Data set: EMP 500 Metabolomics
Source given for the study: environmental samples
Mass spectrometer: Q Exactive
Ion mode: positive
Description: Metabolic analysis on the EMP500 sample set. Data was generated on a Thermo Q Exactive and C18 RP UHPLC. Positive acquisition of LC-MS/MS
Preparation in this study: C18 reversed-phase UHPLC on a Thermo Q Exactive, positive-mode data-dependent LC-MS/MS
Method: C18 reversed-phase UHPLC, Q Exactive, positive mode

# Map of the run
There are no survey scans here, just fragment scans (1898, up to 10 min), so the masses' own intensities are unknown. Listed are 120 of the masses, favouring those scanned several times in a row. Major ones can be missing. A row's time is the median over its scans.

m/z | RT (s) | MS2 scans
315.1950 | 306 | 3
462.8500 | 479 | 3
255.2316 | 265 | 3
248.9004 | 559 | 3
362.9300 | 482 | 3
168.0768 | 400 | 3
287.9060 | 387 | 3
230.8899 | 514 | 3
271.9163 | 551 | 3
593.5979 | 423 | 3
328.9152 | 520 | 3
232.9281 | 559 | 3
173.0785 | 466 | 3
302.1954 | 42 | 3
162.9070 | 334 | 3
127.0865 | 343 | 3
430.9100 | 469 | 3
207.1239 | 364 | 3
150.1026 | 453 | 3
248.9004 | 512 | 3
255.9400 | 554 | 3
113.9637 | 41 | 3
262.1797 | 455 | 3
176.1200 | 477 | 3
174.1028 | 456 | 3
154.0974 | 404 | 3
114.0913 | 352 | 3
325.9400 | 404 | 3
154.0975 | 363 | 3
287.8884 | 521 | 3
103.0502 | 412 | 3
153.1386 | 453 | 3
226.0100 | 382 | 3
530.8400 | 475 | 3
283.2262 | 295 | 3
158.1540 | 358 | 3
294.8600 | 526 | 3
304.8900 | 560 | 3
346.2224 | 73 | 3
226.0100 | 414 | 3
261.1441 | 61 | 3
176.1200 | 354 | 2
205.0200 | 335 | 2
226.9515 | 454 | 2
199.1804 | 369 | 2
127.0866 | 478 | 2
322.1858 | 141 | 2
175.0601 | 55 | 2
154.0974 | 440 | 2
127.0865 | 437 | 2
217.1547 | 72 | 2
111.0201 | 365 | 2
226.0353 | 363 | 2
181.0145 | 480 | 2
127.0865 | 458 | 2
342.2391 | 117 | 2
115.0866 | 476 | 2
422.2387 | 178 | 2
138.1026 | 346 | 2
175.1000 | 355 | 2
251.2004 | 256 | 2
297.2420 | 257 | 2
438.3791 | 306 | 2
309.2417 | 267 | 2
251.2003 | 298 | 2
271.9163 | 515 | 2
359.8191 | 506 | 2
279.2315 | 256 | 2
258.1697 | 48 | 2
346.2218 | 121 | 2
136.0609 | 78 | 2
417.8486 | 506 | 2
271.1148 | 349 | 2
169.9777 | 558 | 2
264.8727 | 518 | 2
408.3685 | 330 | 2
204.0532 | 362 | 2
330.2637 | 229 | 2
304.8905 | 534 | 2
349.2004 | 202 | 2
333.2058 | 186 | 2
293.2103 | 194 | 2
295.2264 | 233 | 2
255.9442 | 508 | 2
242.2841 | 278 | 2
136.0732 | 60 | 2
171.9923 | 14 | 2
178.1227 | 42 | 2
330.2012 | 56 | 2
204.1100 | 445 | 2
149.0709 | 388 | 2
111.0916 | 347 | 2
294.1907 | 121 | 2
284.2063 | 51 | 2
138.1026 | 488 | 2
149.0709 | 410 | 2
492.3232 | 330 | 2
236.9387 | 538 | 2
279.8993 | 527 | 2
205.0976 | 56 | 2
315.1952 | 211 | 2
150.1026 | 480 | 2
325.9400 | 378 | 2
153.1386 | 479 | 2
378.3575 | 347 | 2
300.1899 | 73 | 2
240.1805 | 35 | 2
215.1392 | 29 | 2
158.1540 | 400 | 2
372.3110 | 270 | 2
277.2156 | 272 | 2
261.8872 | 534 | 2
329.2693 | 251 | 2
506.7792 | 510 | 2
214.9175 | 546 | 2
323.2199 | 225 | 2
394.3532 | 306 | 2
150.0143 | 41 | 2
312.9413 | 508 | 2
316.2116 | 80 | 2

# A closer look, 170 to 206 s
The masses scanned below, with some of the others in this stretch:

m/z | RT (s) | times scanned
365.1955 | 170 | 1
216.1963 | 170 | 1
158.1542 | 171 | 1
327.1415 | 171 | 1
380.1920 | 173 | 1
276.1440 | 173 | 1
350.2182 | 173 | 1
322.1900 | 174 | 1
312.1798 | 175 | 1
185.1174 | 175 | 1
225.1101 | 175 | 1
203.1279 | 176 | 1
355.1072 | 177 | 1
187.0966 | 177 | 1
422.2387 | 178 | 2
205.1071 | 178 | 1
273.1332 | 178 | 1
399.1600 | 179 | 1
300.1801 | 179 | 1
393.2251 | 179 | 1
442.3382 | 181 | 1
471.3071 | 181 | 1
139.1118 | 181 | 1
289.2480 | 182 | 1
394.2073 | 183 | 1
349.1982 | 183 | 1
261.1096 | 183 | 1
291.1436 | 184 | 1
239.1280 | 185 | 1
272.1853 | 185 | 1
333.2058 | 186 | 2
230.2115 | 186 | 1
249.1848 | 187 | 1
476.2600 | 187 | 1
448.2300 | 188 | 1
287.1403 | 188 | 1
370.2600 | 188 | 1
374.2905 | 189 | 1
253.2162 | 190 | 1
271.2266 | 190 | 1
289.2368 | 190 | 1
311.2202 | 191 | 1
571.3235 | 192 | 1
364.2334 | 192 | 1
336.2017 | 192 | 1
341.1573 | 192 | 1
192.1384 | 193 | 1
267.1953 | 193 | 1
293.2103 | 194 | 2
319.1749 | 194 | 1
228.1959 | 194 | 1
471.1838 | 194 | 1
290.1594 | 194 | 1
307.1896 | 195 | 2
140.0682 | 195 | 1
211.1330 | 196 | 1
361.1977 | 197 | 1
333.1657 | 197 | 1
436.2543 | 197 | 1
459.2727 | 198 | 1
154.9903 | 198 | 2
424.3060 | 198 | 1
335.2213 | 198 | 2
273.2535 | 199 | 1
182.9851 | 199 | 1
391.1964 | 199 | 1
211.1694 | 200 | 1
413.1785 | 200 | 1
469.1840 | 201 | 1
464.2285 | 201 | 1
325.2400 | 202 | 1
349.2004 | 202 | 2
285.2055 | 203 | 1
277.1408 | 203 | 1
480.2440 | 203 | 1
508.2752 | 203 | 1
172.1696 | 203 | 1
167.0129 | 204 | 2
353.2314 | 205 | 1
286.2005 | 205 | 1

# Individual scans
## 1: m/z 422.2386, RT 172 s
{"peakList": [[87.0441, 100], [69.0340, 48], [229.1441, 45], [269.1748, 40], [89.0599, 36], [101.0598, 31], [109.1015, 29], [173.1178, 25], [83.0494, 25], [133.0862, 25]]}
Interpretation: Best ion formula, uncertain: C19H36NO9+.
Annotated peaks:
269.1748: C15H25O4+ (C4H11NO5 lost)
229.1441: C12H21O4+ (C7H15NO5 lost)
173.1178: C9H17O3+
133.0862: C6H13O3+
109.1015: C8H13+
101.0598: C5H9O2+
89.0599: C4H9O2+
87.0441: C4H7O2+
83.0494: C5H7O+
69.0340: C4H5O+

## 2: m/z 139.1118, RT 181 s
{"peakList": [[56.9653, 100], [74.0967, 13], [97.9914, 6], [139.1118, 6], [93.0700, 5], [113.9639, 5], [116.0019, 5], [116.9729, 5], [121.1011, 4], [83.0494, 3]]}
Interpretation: The ion is C9H15O+. Much of the strong signal is not assigned to this ion.

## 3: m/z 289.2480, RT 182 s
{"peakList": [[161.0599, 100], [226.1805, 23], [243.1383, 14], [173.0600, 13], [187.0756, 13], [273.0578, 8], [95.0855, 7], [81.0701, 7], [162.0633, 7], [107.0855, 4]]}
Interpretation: Best ion formula, uncertain: C15H33N2O3+. This scan alone may not settle the call. Much of the strong signal is not assigned to this ion.

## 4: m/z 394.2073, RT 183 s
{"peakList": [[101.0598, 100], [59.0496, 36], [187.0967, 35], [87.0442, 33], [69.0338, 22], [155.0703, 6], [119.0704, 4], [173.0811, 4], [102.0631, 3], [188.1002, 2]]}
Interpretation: Best ion formula, uncertain: C17H32NO9+. Estimated probability 0.57.
Annotated peaks:
187.0967: C9H15O4+
155.0703: C8H11O3+
119.0704: C5H11O3+
101.0598: C5H9O2+
87.0442: C4H7O2+
69.0338: C4H5O+
59.0496: C3H7O+
Possible structures for C17H28O9 [M+NH4]+ (probability):
COC(=O)CC(C)OC(=O)CC(C)OC(=O)CC(C)OC(=O)CC(C)O (in silico), p=0.13
none of these, p=0.87

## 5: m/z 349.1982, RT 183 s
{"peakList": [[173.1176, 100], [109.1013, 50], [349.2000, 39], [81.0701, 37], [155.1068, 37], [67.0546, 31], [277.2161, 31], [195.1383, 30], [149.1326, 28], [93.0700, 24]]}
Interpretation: Best ion formula, uncertain: C18H30NaO5+. Estimated probability 0.67.
Annotated peaks:
349.2000: precursor
195.1383: C12H19O2+ (C6H11NaO3 lost)
173.1176: C9H17O3+ (C9H13NaO2 lost)
155.1068: C9H15O2+ (C9H15NaO3 lost)
149.1326: C11H17+
109.1013: C8H13+
93.0700: C7H9+
81.0701: C6H9+
67.0546: C5H7+

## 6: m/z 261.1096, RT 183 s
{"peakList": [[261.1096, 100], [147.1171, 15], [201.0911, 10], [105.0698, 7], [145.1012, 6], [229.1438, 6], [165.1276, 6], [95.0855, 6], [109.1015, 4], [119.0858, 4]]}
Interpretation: Best ion formula, uncertain: C13H18NaO4+. Estimated probability 0.59.
Annotated peaks:
261.1096: precursor
201.0911: C13H13O2+
165.1276: C11H17O+ (C2HNaO3 lost)
147.1171: C11H15+ (C2H3NaO4 lost)
145.1012: C11H13+ (C2H5NaO4 lost)
119.0858: C9H11+ (C4H7NaO4 lost)
109.1015: C8H13+ (C5H5NaO4 lost)
105.0698: C8H9+ (C5H9NaO4 lost)
95.0855: C7H11+ (C6H7NaO4 lost)

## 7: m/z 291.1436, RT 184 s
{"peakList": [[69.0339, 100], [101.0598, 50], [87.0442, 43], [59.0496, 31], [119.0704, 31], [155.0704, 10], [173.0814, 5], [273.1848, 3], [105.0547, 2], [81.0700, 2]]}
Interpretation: [M+H]+ of C13H22O7; best candidate, uncertain: COC(=O)CC(C)OC(=O)CC(C)OC(=O)CC(C)O. Estimated probability 0.54. Class: Carboxylic acids and derivatives.
Annotated peaks:
173.0814: C8H13O4+ (C5H10O3 lost)
155.0704: C8H11O3+ (C5H12O4 lost)
119.0704: C5H11O3+ (C8H12O4 lost)
101.0598: C5H9O2+ (C8H14O5 lost)
87.0442: C4H7O2+
69.0339: C4H5O+
59.0496: C3H7O+
Possible structures for C13H22O7 [M+H]+ (probability):
COC(=O)CC(C)OC(=O)CC(C)OC(=O)CC(C)O, p=0.54
3-[3-(4-hydroxybutanoyloxy)pentanoyloxy]butanoic acid, CCC(CC(=O)OC(C)CC(=O)O)OC(=O)CCCO, p=0.04
none of these, p=0.42

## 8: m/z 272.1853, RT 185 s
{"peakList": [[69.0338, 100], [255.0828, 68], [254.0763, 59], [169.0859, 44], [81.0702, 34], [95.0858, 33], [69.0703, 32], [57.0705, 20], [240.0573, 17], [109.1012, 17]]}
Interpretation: Best ion formula, uncertain: C14H26NO4+. Estimated probability 0.83.
Annotated peaks:
169.0859: C9H13O3+ (C5H13NO lost)
109.1012: C8H13+ (C6H13NO4 lost)
95.0858: C7H11+ (C7H15NO4 lost)
81.0702: C6H9+ (C8H17NO4 lost)
69.0703: C5H9+
69.0338: C4H5O+
57.0705: C4H9+
Possible structures for C14H22O4 [M+NH4]+ (probability):
C=C(C)C(=O)OC1(C(C)C)CC(=O)OC1C(C)C, p=0.10
none of these, p=0.90

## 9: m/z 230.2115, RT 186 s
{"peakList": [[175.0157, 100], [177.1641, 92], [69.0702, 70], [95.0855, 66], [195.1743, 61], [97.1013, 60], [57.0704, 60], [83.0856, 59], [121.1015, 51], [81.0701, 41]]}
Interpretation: The ion is C13H28NO2+. Estimated probability 0.92.
Annotated peaks:
195.1743: C13H23O+ (H2O + NH3 lost)
177.1641: C13H21+ (2 H2O + NH3 lost)
121.1015: C9H13+
97.1013: C7H13+ (C6H15NO2 lost)
95.0855: C7H11+
83.0856: C6H11+ (C7H17NO2 lost)
81.0701: C6H9+
69.0702: C5H9+ (C8H19NO2 lost)
57.0704: C4H9+ (C9H19NO2 lost)

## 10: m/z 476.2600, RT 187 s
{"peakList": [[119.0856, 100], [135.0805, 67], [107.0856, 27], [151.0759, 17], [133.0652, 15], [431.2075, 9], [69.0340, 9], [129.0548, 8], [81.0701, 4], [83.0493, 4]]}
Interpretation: Best ion formula, uncertain: C26H38NO7+. Estimated probability 0.61.
Annotated peaks:
431.2075: C24H31O7+ (C2H7N lost)
151.0759: C9H11O2+
135.0805: C9H11O+
133.0652: C9H9O+
129.0548: C6H9O3+
119.0856: C9H11+
107.0856: C8H11+
81.0701: C6H9+
69.0340: C4H5O+

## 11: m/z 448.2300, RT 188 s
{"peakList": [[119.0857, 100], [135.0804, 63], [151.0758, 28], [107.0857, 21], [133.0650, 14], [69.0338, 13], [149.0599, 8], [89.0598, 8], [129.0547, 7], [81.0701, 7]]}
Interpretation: Likely formula C24H30O7 ([M+NH4]+, ion C24H34NO7+). Estimated probability 0.74.
Annotated peaks:
151.0758: C9H11O2+
149.0599: C9H9O2+
135.0804: C9H11O+
133.0650: C9H9O+
129.0547: C6H9O3+
119.0857: C9H11+
107.0857: C8H11+
81.0701: C6H9+
69.0338: C4H5O+

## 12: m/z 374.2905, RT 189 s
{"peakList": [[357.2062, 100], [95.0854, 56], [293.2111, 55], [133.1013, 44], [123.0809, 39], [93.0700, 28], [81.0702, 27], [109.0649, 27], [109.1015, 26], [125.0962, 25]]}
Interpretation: Best ion formula, uncertain: C20H40NO5+. Estimated probability 0.61.
Annotated peaks:
293.2111: C18H29O3+
133.1013: C10H13+
125.0962: C8H13O+
123.0809: C8H11O+
109.1015: C8H13+
109.0649: C7H9O+
95.0854: C7H11+
93.0700: C7H9+
81.0702: C6H9+

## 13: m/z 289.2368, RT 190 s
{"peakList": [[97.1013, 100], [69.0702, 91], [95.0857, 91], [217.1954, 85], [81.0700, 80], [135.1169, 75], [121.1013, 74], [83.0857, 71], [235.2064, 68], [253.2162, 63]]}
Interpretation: Likely formula C16H32O4 ([M+H]+, ion C16H33O4+). Estimated probability 1.00.
Annotated peaks:
253.2162: C16H29O2+ (2 H2O lost)
235.2064: C16H27O+ (3 H2O lost)
217.1954: C16H25+
135.1169: C10H15+
121.1013: C9H13+
97.1013: C7H13+ (C9H20O4 lost)
95.0857: C7H11+
83.0857: C6H11+
81.0700: C6H9+
69.0702: C5H9+
Possible structures for C16H32O4 [M+H]+ (probability):
10,16-dihydroxyhexadecanoic acid, O=C(O)CCCCCCCCC(O)CCCCCCO, p=0.13
9,16-dihydroxy-palmitic acid, O=C(O)CCCCCCCC(O)CCCCCCCO, p=0.05
11,16-dihydroxyhexadecanoic acid, O=C(O)CCCCCCCCCC(O)CCCCCO, p=0.03
none of these, p=0.79

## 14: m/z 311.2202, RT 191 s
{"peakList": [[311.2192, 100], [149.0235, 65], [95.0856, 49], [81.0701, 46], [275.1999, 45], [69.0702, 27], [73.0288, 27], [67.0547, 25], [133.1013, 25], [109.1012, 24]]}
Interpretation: Precursor loses 2 H2O to 275.1999. Small ions: 133.1013 C10H13+, 109.1012 C8H13+, 95.0856 C7H11+, 81.0701 C6H9+, 73.0288 C3H5O2+, 69.0702 C5H9+, 67.0547 C5H7+. Formula: undetermined. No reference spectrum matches.

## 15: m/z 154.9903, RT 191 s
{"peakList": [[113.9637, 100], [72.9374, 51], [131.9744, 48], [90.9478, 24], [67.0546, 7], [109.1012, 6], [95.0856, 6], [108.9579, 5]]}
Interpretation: Reads as inorganic or metal-containing ion. Estimated probability 0.80.

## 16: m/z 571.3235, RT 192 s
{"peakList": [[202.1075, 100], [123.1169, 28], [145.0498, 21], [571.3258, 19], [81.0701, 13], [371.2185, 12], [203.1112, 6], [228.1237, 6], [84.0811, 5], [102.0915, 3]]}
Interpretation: Small ions: 123.1169 C9H15+, 81.0701 C6H9+. Formula: undetermined. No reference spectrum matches.

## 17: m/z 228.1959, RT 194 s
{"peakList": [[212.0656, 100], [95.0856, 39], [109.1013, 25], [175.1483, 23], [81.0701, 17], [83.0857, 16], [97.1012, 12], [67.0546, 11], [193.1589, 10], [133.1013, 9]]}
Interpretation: The ion is C13H26NO2+. Estimated probability 1.00.
Annotated peaks:
193.1589: C13H21O+ (H2O + NH3 lost)
175.1483: C13H19+ (2 H2O + NH3 lost)
133.1013: C10H13+
109.1013: C8H13+ (C5H13NO2 lost)
97.1012: C7H13+ (C6H13NO2 lost)
95.0856: C7H11+ (C6H15NO2 lost)
83.0857: C6H11+ (C7H15NO2 lost)
81.0701: C6H9+ (C7H17NO2 lost)
67.0546: C5H7+ (C8H19NO2 lost)

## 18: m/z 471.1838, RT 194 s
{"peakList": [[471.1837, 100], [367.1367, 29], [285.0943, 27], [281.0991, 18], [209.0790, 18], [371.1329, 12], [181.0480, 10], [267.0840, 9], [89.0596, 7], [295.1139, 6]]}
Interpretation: Best ion formula, uncertain: C20H32NaO11+. Another ion of the same compound would help confirm this. Estimated probability 0.64.
Annotated peaks:
471.1837: precursor
367.1367: C16H24NaO8+ (C4H8O3 lost)
295.1139: C13H20NaO6+ (C7H12O5 lost)
285.0943: C11H18NaO7+ (C9H14O4 lost)
281.0991: C12H18NaO6+ (C8H14O5 lost)
267.0840: C11H16NaO6+
209.0790: C9H14NaO4+
181.0480: C7H10NaO4+
89.0596: C4H9O2+

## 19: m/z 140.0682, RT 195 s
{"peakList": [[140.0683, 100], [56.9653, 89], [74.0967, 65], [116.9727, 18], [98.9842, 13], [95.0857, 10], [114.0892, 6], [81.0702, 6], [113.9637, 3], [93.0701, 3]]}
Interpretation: Best ion formula, uncertain: C5H11NNaO2+. The call may need more than this one scan. Much of the strong signal is not assigned to this ion.

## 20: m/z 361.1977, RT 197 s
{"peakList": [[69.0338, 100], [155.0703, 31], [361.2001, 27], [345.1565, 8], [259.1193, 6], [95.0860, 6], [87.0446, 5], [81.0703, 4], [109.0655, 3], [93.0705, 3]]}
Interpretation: Best ion formula, uncertain: C19H30NaO5+. Estimated probability 0.68.
Annotated peaks:
361.2001: precursor
155.0703: C8H11O3+
95.0860: C7H11+
87.0446: C4H7O2+
81.0703: C6H9+
69.0338: C4H5O+

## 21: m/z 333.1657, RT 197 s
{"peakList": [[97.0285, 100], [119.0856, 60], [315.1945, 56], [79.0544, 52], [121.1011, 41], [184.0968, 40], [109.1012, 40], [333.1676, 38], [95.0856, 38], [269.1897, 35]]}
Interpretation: Best ion formula, uncertain: C17H26NaO5+. Another ion of the same compound would help confirm this. Estimated probability 0.74.
Annotated peaks:
333.1676: precursor
121.1011: C9H13+
119.0856: C9H11+
109.1012: C8H13+
97.0285: C5H5O2+
95.0856: C7H11+
79.0544: C6H7+

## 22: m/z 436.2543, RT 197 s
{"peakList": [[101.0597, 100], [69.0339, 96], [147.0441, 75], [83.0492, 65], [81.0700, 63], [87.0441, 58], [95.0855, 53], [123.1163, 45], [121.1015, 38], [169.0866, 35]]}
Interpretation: Likely formula C20H34O9 ([M+NH4]+, ion C20H38NO9+). Estimated probability 0.88.
Annotated peaks:
169.0866: C9H13O3+
147.0441: C9H7O2+
123.1163: C9H15+
121.1015: C9H13+
101.0597: C5H9O2+
95.0855: C7H11+
87.0441: C4H7O2+
83.0492: C5H7O+
81.0700: C6H9+
69.0339: C4H5O+

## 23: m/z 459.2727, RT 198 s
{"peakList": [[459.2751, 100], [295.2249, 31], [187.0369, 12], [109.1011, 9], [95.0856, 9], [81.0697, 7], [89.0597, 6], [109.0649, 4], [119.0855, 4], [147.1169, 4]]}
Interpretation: Best ion formula, uncertain: C25H40NaO6+. This scan alone may not settle the call. Estimated probability 0.80.
Annotated peaks:
459.2751: precursor
295.2249: C16H32NaO3+ (C9H8O3 lost)
187.0369: C9H8NaO3+
147.1169: C11H15+
119.0855: C9H11+
109.1011: C8H13+
109.0649: C7H9O+
95.0856: C7H11+
81.0697: C6H9+

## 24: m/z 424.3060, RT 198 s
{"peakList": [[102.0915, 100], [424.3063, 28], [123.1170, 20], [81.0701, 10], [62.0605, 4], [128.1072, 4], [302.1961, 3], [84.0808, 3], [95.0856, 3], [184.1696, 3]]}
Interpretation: Likely formula C24H41NO5 ([M+H]+, ion C24H42NO5+). Estimated probability 0.89.
Annotated peaks:
424.3063: precursor
123.1170: C9H15+
102.0915: C5H12NO+
81.0701: C6H9+
62.0605: C2H8NO+

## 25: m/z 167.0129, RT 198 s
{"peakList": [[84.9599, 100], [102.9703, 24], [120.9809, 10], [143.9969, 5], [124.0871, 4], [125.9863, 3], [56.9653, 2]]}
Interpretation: Reads as inorganic or metal-containing ion. Estimated probability 0.80.

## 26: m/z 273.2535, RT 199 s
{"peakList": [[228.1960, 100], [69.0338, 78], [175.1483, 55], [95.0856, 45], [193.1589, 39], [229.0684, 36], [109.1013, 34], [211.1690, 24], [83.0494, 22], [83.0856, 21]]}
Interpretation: Precursor loses C2H7N to 228.1960. Small ions: 109.1013 C8H13+, 95.0856 C7H11+, 83.0856 C6H11+, 69.0338 C4H5O+. Candidate ion formulas, none certain: C15H33N2O2+ 0.15. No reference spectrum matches.

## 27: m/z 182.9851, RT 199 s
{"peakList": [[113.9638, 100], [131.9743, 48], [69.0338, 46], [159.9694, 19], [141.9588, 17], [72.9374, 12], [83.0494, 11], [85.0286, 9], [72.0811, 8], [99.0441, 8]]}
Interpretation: Reads as inorganic or metal-containing ion. Estimated probability 0.80.

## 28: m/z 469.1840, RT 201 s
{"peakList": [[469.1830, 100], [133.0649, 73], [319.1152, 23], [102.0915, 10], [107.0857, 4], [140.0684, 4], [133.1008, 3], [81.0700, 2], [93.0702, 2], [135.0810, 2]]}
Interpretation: Best ion formula, uncertain: C24H30NaO8+. Estimated probability 0.54.
Annotated peaks:
469.1830: precursor
319.1152: C15H20NaO6+ (C9H10O2 lost)
133.0649: C9H9O+
107.0857: C8H11+

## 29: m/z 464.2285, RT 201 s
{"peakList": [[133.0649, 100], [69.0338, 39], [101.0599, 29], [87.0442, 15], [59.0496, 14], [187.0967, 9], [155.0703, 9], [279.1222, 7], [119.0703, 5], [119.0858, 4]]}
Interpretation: Likely formula C24H30O8 ([M+NH4]+, ion C24H34NO8+). This scan alone may not settle the call. Estimated probability 0.83.
Annotated peaks:
279.1222: C15H19O5+ (C9H15NO3 lost)
187.0967: C9H15O4+
155.0703: C8H11O3+
133.0649: C9H9O+
119.0703: C5H11O3+
101.0599: C5H9O2+
87.0442: C4H7O2+
69.0338: C4H5O+
59.0496: C3H7O+

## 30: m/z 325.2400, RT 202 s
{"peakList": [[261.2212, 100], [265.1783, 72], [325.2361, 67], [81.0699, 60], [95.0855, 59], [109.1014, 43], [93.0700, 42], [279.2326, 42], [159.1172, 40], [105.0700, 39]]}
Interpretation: Small ions: 109.1014 C8H13+, 105.0700 C8H9+, 95.0855 C7H11+, 93.0700 C7H9+, 81.0699 C6H9+. Formula: undetermined. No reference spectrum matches.

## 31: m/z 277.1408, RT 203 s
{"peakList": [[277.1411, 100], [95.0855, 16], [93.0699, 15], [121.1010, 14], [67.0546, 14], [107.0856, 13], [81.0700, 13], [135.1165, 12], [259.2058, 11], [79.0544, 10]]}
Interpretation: Likely formula C14H22O4 ([M+Na]+, ion C14H22NaO4+). Estimated probability 0.86.
Annotated peaks:
277.1411: precursor
135.1165: C10H15+ (C4H7NaO4 lost)
121.1010: C9H13+ (C5H9NaO4 lost)
107.0856: C8H11+ (C6H11NaO4 lost)
95.0855: C7H11+ (C7H11NaO4 lost)
93.0699: C7H9+ (C7H13NaO4 lost)
81.0700: C6H9+ (C8H13NaO4 lost)
79.0544: C6H7+ (C8H15NaO4 lost)
67.0546: C5H7+

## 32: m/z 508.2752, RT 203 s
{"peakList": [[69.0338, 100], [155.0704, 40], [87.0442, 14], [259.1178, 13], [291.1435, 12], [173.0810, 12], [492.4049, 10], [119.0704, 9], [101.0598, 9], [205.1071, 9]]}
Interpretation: Best ion formula, uncertain: C23H42NO11+. Estimated probability 0.61.
Annotated peaks:
291.1435: C13H23O7+
259.1178: C12H19O6+
205.1071: C9H17O5+
173.0810: C8H13O4+
155.0704: C8H11O3+
119.0704: C5H11O3+
101.0598: C5H9O2+
87.0442: C4H7O2+
69.0338: C4H5O+
Possible structures for C23H38O11 [M+NH4]+ (probability):
CCOC(=O)CC(C)OC(=O)CC(C)OC(=O)CC(C)OC(=O)CC(C)OC(=O)CC(C)OC (in silico), p=0.13
none of these, p=0.87

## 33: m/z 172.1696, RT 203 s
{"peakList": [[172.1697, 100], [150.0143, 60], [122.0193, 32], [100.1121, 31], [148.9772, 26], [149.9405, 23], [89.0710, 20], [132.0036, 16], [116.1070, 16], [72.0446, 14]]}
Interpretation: Likely formula C10H21NO ([M+H]+, ion C10H22NO+). Much of the strong signal is not assigned to this ion.

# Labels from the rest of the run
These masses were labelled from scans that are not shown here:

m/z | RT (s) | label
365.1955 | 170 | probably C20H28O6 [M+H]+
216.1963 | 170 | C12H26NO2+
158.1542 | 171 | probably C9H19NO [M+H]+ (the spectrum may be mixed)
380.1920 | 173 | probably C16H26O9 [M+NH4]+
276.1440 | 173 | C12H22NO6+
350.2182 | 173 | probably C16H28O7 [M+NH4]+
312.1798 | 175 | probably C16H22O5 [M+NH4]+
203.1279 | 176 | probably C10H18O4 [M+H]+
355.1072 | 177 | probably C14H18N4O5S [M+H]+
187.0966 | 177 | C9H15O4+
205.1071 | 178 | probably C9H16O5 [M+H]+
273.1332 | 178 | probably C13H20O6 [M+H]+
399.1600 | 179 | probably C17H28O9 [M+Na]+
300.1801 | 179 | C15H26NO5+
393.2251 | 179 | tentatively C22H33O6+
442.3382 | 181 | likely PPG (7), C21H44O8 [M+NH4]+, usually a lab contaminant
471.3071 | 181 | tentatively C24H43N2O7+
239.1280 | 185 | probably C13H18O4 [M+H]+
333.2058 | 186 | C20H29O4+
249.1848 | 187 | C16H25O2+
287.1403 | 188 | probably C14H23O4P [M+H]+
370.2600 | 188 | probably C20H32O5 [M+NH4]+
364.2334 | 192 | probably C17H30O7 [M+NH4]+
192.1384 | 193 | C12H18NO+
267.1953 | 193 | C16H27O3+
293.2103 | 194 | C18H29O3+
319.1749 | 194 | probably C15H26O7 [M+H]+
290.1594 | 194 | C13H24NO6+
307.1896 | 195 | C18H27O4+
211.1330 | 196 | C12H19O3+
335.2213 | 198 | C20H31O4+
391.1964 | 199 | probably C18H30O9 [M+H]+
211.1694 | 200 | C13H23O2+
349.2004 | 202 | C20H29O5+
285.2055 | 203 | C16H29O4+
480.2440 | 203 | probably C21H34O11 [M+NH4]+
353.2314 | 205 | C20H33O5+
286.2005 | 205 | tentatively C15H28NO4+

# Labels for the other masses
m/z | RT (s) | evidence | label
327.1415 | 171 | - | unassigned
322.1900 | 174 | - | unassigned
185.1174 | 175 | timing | probably [M+H-H2O]+ of the molecule that gives 203.1279 (C10H18O4)
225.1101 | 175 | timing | probably [M+Na]+ of the molecule that gives 203.1279 (C10H18O4)
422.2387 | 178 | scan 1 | tentatively C19H36NO9+
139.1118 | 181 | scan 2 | probably C9H15O+ (the spectrum may be mixed)
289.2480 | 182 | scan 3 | tentatively C15H33N2O3+ (the spectrum may be mixed)
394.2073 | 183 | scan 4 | tentatively C17H32NO9+
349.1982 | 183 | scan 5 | tentatively C18H30NaO5+
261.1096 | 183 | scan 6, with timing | probably [M+Na]+ of the molecule that gives 239.1280 (C13H18O4)
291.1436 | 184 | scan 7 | tentatively COC(=O)CC(C)OC(=O)CC(C)OC(=O)CC(C)O, C13H22O7 [M+H]+
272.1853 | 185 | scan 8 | tentatively C14H26NO4+
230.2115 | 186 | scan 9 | C13H28NO2+
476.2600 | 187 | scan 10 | tentatively C26H38NO7+
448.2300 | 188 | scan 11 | probably C24H30O7 [M+NH4]+
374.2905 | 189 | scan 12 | tentatively C20H40NO5+
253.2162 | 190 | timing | probably [M+H-2H2O]+ of the molecule that gives 289.2368 (C16H32O4)
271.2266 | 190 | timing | probably [M+H-H2O]+ of the molecule that gives 289.2368 (C16H32O4)
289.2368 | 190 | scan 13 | probably C16H32O4 [M+H]+
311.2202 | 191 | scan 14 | unassigned
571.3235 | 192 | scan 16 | unassigned
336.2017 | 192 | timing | probably [M+NH4]+ of the molecule that gives 319.1749 (C15H26O7)
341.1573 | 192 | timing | probably [M+Na]+ of the molecule that gives 319.1749 (C15H26O7)
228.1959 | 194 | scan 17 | C13H26NO2+
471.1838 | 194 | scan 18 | tentatively C20H32NaO11+
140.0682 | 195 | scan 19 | tentatively C5H11NNaO2+ (the spectrum may be mixed)
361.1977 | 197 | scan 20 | tentatively C19H30NaO5+
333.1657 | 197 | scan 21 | tentatively C17H26NaO5+
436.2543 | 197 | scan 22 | probably C20H34O9 [M+NH4]+
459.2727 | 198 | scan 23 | tentatively C25H40NaO6+
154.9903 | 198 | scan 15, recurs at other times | probably an inorganic or metal-containing ion (perhaps background, or a peak's tail)
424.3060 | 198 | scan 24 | probably C24H41NO5 [M+H]+
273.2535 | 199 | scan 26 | unassigned
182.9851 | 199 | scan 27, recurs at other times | probably an inorganic or metal-containing ion (perhaps background, or a peak's tail)
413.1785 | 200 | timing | probably [M+Na]+ of the molecule that gives 391.1964 (C18H30O9)
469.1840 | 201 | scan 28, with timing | probably [M+Na]+ of the molecule that gives 464.2285 (C24H30O8)
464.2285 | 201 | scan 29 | probably C24H30O8 [M+NH4]+
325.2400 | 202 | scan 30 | unassigned
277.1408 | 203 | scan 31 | probably C14H22O4 [M+Na]+
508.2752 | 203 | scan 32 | tentatively C23H42NO11+
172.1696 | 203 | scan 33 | probably C10H21NO [M+H]+ (the spectrum may be mixed)
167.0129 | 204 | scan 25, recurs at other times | probably an inorganic or metal-containing ion (perhaps background, or a peak's tail)

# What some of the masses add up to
- At 176 s, 3 masses probably come from one molecule, C10H18O4: 203.1279 [M+H]+, 225.1101 [M+Na]+ and 185.1174 [M+H-H2O]+.
- At 185 s, 2 masses probably come from one molecule, C13H18O4: 239.1280 [M+H]+ and 261.1096 [M+Na]+.
- At 190 s, 3 masses probably come from one molecule, C16H32O4: 289.2368 [M+H]+, 271.2266 [M+H-H2O]+ and 253.2162 [M+H-2H2O]+.
- At 194 s, 3 masses probably come from one molecule, C15H26O7: 319.1749 [M+H]+, 341.1573 [M+Na]+ and 336.2017 [M+NH4]+.
- At 199 s, 2 masses probably come from one molecule, C18H30O9: 391.1964 [M+H]+ and 413.1785 [M+Na]+.
- At 201 s, 2 masses probably come from one molecule, C24H30O8: 464.2285 [M+NH4]+ and 469.1840 [M+Na]+.